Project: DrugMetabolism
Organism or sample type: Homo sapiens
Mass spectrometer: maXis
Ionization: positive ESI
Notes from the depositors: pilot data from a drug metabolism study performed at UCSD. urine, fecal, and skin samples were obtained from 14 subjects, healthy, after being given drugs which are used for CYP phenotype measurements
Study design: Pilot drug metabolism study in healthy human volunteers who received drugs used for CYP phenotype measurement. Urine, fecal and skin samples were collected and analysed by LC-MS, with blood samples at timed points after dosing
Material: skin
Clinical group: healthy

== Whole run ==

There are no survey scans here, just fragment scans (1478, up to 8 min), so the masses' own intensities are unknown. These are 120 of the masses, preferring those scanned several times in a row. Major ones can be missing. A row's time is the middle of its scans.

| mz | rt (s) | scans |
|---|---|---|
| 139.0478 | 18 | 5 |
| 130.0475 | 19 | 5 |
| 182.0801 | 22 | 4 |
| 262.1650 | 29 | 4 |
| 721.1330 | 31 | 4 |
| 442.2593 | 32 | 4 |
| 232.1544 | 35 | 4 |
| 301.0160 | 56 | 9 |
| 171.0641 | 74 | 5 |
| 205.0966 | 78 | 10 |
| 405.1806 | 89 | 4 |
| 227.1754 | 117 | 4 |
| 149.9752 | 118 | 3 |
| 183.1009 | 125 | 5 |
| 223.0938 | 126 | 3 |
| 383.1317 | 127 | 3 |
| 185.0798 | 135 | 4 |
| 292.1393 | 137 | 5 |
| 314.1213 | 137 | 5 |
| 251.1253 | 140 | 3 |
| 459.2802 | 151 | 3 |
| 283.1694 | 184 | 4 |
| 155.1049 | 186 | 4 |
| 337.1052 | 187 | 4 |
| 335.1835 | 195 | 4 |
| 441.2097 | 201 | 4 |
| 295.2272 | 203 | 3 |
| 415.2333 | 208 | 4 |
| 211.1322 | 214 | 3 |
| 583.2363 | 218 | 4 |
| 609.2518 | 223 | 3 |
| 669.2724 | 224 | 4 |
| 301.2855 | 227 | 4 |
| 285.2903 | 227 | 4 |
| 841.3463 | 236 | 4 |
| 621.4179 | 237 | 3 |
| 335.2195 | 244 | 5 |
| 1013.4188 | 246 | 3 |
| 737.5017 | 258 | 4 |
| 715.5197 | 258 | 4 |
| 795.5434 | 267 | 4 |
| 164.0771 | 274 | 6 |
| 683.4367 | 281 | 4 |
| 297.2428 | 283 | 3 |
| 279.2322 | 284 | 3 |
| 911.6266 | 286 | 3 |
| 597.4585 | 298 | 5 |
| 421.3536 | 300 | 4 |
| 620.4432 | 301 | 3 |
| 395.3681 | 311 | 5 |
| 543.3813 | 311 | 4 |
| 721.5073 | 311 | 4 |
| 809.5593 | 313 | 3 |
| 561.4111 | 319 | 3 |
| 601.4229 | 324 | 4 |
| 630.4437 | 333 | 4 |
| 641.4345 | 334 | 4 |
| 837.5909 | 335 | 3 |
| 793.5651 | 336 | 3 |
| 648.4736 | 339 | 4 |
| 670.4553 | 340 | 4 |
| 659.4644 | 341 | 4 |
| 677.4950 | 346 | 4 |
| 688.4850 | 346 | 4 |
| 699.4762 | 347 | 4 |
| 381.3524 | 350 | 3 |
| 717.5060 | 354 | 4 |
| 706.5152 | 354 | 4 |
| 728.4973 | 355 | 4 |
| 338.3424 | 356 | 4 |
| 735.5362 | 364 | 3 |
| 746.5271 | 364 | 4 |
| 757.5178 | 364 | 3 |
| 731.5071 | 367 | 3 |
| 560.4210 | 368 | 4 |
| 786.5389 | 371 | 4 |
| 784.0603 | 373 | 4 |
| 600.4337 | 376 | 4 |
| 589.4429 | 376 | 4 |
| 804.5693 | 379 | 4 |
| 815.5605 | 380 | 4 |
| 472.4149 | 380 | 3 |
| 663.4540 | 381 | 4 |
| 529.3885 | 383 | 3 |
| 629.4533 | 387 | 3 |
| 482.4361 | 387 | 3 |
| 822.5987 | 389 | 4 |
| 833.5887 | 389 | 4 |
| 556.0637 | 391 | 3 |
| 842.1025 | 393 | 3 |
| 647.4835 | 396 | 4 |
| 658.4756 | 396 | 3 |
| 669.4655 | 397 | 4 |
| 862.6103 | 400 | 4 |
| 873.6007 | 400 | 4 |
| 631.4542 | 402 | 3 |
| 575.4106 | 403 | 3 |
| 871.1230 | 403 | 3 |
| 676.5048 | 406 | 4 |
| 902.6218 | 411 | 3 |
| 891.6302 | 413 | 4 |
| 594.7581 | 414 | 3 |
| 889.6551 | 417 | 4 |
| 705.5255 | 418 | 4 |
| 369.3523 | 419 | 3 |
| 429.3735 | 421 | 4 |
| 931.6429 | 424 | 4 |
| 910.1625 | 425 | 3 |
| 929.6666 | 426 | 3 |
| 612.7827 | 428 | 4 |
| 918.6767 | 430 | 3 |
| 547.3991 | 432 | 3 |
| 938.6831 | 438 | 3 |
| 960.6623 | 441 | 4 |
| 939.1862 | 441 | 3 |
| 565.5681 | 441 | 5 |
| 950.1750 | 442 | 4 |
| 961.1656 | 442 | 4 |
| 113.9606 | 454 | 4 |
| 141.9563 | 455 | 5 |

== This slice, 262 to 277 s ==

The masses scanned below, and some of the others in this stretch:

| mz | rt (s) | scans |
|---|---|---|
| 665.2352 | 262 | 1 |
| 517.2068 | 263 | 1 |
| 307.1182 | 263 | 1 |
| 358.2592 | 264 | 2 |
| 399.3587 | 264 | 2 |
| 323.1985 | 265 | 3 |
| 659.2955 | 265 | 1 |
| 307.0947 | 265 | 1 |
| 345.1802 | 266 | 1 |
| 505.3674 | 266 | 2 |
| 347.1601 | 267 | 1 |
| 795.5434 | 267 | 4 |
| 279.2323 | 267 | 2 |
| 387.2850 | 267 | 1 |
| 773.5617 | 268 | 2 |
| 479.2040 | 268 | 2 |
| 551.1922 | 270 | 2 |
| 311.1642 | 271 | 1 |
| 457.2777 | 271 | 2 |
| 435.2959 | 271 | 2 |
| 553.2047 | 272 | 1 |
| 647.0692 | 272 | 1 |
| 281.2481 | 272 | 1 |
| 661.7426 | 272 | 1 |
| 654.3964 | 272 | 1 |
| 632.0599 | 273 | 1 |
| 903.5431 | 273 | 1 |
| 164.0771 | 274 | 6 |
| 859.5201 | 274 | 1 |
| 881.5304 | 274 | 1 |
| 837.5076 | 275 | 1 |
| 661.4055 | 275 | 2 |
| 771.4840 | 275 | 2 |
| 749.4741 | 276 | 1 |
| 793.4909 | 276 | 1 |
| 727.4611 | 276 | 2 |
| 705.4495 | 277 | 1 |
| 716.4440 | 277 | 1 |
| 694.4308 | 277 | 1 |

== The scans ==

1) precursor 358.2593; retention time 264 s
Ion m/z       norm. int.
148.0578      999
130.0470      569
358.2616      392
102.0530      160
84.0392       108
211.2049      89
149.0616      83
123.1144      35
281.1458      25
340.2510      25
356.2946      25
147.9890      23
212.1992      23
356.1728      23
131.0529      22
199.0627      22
The ion is C19H36NO5+. A better scan would help confirm this.

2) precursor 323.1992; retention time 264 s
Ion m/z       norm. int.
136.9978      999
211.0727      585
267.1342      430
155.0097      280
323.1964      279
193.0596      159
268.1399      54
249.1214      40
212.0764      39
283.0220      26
[M+H]+ of C15H31O5P, probably butyl 3-dibutoxyphosphorylpropanoate, CCCCOC(=O)CCP(=O)(OCCCC)OCCCC.
Chance of each structure for C15H31O5P [M+H]+: butyl 3-dibutoxyphosphorylpropanoate, CCCCOC(=O)CCP(=O)(OCCCC)OCCCC (71%); something else (29%)
Peak formulas, by exact mass: 136.9978 = C3H6O4P+; 155.0097 = C3H8O5P+; 193.0596 = C7H14O4P+; 211.0727 = C7H16O5P+; 267.1342 = C11H24O5P+ (loss of C4H8); 323.1964 = C15H32O5P+ (precursor)

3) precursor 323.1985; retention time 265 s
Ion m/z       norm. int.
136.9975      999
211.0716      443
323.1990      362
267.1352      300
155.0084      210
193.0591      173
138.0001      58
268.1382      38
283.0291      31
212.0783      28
Best ion formula, uncertain: C15H32O5P+. A better scan would help confirm this.

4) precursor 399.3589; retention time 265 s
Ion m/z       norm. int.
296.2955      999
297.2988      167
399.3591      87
[M+H]+ of C23H46N2O3; probably pendecamaine, CCCCCCCCCCCCCCCC(=O)NCCC[N+](C)(C)CC(=O)[O-] or a near isomer. Likely class: Carboxylic acids and derivatives.
Peak formulas, by exact mass: 296.2955 = C19H38NO+; 399.3591 = C23H47N2O3+ (precursor)

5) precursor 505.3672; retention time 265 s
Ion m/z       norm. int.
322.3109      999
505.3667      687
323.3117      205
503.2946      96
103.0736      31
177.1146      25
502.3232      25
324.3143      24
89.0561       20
The ion is C26H53N2O5S+.
Chance of each structure for C26H52N2O5S [M+H]+: CCCCCCCCC=CCCCCCCCC(=O)NCCC[N+](C)(C)CC(O)CS(=O)(=O)[O-] (46%); something else (54%)
Peak formulas, by exact mass: 322.3109 = C21H40NO+; 505.3667 = C26H53N2O5S+ (precursor)

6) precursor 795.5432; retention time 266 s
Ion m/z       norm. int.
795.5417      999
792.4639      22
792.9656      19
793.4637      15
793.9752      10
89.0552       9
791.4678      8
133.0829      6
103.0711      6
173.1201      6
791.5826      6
The ion is C39H80NaO14+. This ion alone may not settle the call.

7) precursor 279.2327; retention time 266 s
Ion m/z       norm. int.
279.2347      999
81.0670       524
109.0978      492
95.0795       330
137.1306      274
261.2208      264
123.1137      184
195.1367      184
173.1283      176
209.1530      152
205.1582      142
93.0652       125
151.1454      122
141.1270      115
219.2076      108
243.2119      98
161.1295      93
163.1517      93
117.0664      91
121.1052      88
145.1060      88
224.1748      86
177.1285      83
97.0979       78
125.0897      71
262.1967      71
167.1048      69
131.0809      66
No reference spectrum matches. No confident formula. Mass differences fit H2O to 261.2208, 2 H2O to 243.2119.

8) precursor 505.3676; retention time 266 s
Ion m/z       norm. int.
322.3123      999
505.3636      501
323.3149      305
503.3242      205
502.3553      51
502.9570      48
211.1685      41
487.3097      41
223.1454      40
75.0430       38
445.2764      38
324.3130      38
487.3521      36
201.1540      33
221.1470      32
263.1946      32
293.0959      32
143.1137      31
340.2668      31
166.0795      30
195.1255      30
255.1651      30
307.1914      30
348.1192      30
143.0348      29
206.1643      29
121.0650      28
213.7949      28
Best ion formula, uncertain: C26H53N2O5S+.
Chance of each structure: CCCCCCCCC=CCCCCCCCC(=O)NCCC[N+](C)(C)CC(O)CS(=O)(=O)[O-] as [M+H]+ (31%); CCCCCCCCC=CCCCCCCCC(=O)NCCC[N+](C)(C)CC(O)CS(=O)(=O)O as [M]+ (4%); something else (65%)
Peak formulas, by exact mass: 211.1685 = C13H23O2+; 322.3123 = C21H40NO+; 505.3636 = C26H53N2O5S+ (precursor)

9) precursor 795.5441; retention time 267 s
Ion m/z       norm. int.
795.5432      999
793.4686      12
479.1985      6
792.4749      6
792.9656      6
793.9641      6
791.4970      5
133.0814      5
The ion is C39H80NaO14+. This ion alone may not settle the call.

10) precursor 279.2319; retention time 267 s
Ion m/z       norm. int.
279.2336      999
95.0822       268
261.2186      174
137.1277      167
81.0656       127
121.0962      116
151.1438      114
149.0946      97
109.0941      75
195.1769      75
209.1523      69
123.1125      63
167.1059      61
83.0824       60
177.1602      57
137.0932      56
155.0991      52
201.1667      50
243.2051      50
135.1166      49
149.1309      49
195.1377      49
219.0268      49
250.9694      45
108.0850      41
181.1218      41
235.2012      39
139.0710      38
The ion is C18H31O2+.

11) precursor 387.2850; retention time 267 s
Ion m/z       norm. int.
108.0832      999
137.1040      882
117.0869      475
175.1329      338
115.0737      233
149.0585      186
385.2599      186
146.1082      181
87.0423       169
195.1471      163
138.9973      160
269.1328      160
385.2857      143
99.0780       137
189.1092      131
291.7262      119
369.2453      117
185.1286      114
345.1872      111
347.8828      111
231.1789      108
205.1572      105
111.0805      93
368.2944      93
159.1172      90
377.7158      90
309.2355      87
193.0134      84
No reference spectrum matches. No confident formula. Small ions: 87.0423 C4H7O2+.

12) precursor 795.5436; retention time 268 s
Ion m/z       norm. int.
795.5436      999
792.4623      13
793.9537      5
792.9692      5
The ion is C39H80NaO14+. This ion alone may not settle the call.

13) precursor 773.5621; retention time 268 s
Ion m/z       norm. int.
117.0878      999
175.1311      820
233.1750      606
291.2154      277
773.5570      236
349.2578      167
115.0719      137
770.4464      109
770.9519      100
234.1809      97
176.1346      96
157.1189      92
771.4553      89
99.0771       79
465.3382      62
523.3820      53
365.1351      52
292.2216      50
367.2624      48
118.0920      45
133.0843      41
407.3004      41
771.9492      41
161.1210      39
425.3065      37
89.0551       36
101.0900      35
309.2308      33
The ion is C39H81O14+. Likely class: Organooxygen compounds.
Peak formulas, by exact mass: 133.0843 = C6H13O3+; 175.1311 = C9H19O3+; 233.1750 = C12H25O4+; 291.2154 = C15H31O5+; 349.2578 = C18H37O6+; 367.2624 = C25H35O2+; 407.3004 = C21H43O7+; 465.3382 = C24H49O8+; 523.3820 = C27H55O9+; 773.5570 = C39H81O14+ (precursor)

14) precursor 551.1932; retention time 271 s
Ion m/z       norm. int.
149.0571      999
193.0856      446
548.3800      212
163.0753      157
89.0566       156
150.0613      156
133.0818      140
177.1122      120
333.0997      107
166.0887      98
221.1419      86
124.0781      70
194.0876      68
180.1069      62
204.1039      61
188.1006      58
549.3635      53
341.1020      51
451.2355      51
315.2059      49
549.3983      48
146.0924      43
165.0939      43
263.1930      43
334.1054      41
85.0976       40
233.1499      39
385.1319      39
The ion is C30H31O10+. A better scan would help confirm this. Much of the strong signal is not assigned to this ion.

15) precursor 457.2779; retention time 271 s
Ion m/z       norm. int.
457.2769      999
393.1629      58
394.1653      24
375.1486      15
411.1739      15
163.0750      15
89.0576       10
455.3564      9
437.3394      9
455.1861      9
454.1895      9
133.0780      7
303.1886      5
Best ion formula, uncertain: C22H42NaO8+. This ion alone may not settle the call.

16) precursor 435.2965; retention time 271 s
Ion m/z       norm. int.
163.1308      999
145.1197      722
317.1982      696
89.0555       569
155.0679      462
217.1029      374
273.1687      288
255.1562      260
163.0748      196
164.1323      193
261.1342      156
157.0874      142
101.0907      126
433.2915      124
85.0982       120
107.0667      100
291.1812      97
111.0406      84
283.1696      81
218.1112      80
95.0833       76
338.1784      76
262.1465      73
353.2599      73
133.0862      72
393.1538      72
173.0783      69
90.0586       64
Best ion formula, uncertain: C22H43O8+. A better scan would help confirm this.

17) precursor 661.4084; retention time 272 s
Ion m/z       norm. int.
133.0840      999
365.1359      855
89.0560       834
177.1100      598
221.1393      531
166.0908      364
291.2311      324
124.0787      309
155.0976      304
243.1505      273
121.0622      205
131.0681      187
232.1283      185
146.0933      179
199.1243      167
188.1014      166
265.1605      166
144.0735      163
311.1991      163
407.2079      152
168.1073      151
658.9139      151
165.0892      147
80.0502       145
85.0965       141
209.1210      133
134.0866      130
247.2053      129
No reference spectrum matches. No confident formula. Small ions: 80.0502 C5H6N+.

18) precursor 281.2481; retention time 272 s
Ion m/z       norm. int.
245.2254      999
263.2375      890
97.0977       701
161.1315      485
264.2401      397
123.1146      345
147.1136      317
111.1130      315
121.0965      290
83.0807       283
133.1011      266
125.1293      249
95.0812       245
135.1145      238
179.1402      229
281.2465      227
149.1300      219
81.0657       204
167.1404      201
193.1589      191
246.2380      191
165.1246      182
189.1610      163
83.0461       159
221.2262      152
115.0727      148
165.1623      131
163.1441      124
The ion is C18H33O2+. Much of the strong signal is not assigned to this ion.

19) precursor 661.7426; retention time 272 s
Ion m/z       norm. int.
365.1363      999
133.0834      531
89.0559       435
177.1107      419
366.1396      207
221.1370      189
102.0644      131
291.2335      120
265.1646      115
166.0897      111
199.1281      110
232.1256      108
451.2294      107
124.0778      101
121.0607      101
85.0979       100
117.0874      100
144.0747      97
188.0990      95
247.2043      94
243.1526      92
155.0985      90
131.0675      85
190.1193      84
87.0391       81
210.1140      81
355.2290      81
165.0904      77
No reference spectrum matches. No confident formula. Small ions: 144.0747 C5H10N3O2+, 102.0644 C3H8N3O+.

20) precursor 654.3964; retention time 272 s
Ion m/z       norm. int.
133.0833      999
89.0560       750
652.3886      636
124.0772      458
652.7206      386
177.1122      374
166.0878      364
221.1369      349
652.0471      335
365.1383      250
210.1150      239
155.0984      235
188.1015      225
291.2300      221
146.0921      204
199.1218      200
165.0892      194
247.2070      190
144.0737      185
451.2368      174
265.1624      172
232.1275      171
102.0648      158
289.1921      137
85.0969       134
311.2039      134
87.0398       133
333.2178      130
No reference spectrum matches. No confident formula.

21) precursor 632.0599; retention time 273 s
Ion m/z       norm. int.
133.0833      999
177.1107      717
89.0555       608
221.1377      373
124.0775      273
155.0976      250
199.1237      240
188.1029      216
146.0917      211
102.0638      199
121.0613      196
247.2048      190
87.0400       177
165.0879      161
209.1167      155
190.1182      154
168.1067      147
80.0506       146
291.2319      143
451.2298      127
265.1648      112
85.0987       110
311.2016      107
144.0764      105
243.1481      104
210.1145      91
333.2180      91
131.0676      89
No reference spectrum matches. No confident formula. Small ions: 80.0506 C5H6N+.

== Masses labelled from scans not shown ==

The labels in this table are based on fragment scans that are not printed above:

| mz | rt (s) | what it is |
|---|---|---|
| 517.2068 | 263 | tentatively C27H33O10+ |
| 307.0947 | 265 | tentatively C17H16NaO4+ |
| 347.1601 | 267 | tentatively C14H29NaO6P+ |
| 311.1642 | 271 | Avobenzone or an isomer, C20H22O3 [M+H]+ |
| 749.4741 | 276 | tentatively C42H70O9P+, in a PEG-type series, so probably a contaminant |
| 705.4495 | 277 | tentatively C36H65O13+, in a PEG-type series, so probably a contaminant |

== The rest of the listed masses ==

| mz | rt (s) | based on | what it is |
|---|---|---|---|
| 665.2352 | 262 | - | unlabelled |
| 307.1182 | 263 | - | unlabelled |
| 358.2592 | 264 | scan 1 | probably C19H36NO5+ |
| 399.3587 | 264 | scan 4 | likely pendecamaine or an isomer, C23H46N2O3 [M+H]+, usually a lab contaminant |
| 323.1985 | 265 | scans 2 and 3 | likely butyl 3-dibutoxyphosphorylpropanoate, C15H31O5P [M+H]+, usually a lab contaminant |
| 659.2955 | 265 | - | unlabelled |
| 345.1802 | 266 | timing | probably [M+Na]+ of the molecule that gives 323.1985 (likely butyl 3-dibutoxyphosphorylpropanoate), usually a lab contaminant |
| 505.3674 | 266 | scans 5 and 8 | C26H53N2O5S+ |
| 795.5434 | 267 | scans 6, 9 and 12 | probably C39H80NaO14+ |
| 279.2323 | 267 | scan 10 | probably C18H31O2+ |
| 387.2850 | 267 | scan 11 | unlabelled |
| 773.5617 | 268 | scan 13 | C39H81O14+ |
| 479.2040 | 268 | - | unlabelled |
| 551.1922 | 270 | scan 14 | probably C30H31O10+ (the spectrum may be mixed) |
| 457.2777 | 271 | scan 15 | tentatively C22H42NaO8+ |
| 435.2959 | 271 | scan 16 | tentatively C22H43O8+ |
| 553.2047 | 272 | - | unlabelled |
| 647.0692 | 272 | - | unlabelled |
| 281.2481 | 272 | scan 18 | probably C18H33O2+ (the spectrum may be mixed) |
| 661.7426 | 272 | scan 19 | unlabelled |
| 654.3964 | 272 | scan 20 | unlabelled |
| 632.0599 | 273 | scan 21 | unlabelled |
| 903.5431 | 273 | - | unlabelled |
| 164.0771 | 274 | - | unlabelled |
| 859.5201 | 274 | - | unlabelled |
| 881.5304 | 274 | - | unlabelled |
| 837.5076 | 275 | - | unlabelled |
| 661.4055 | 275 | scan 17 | unlabelled |
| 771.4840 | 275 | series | likely an ethoxylated polymer, one of a series 44.026 Da apart in neutral mass |
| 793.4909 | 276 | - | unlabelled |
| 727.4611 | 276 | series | likely an ethoxylated polymer, one of a series 44.026 Da apart in neutral mass |
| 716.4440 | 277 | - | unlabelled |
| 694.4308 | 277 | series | likely an ethoxylated polymer, one of a series 44.026 Da apart in neutral mass |

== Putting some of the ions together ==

- At 265 s, 2 masses probably come from one molecule, likely butyl 3-dibutoxyphosphorylpropanoate (C15H31O5P), usually a lab contaminant: 323.1985 [M+H]+ and 345.1802 [M+Na]+.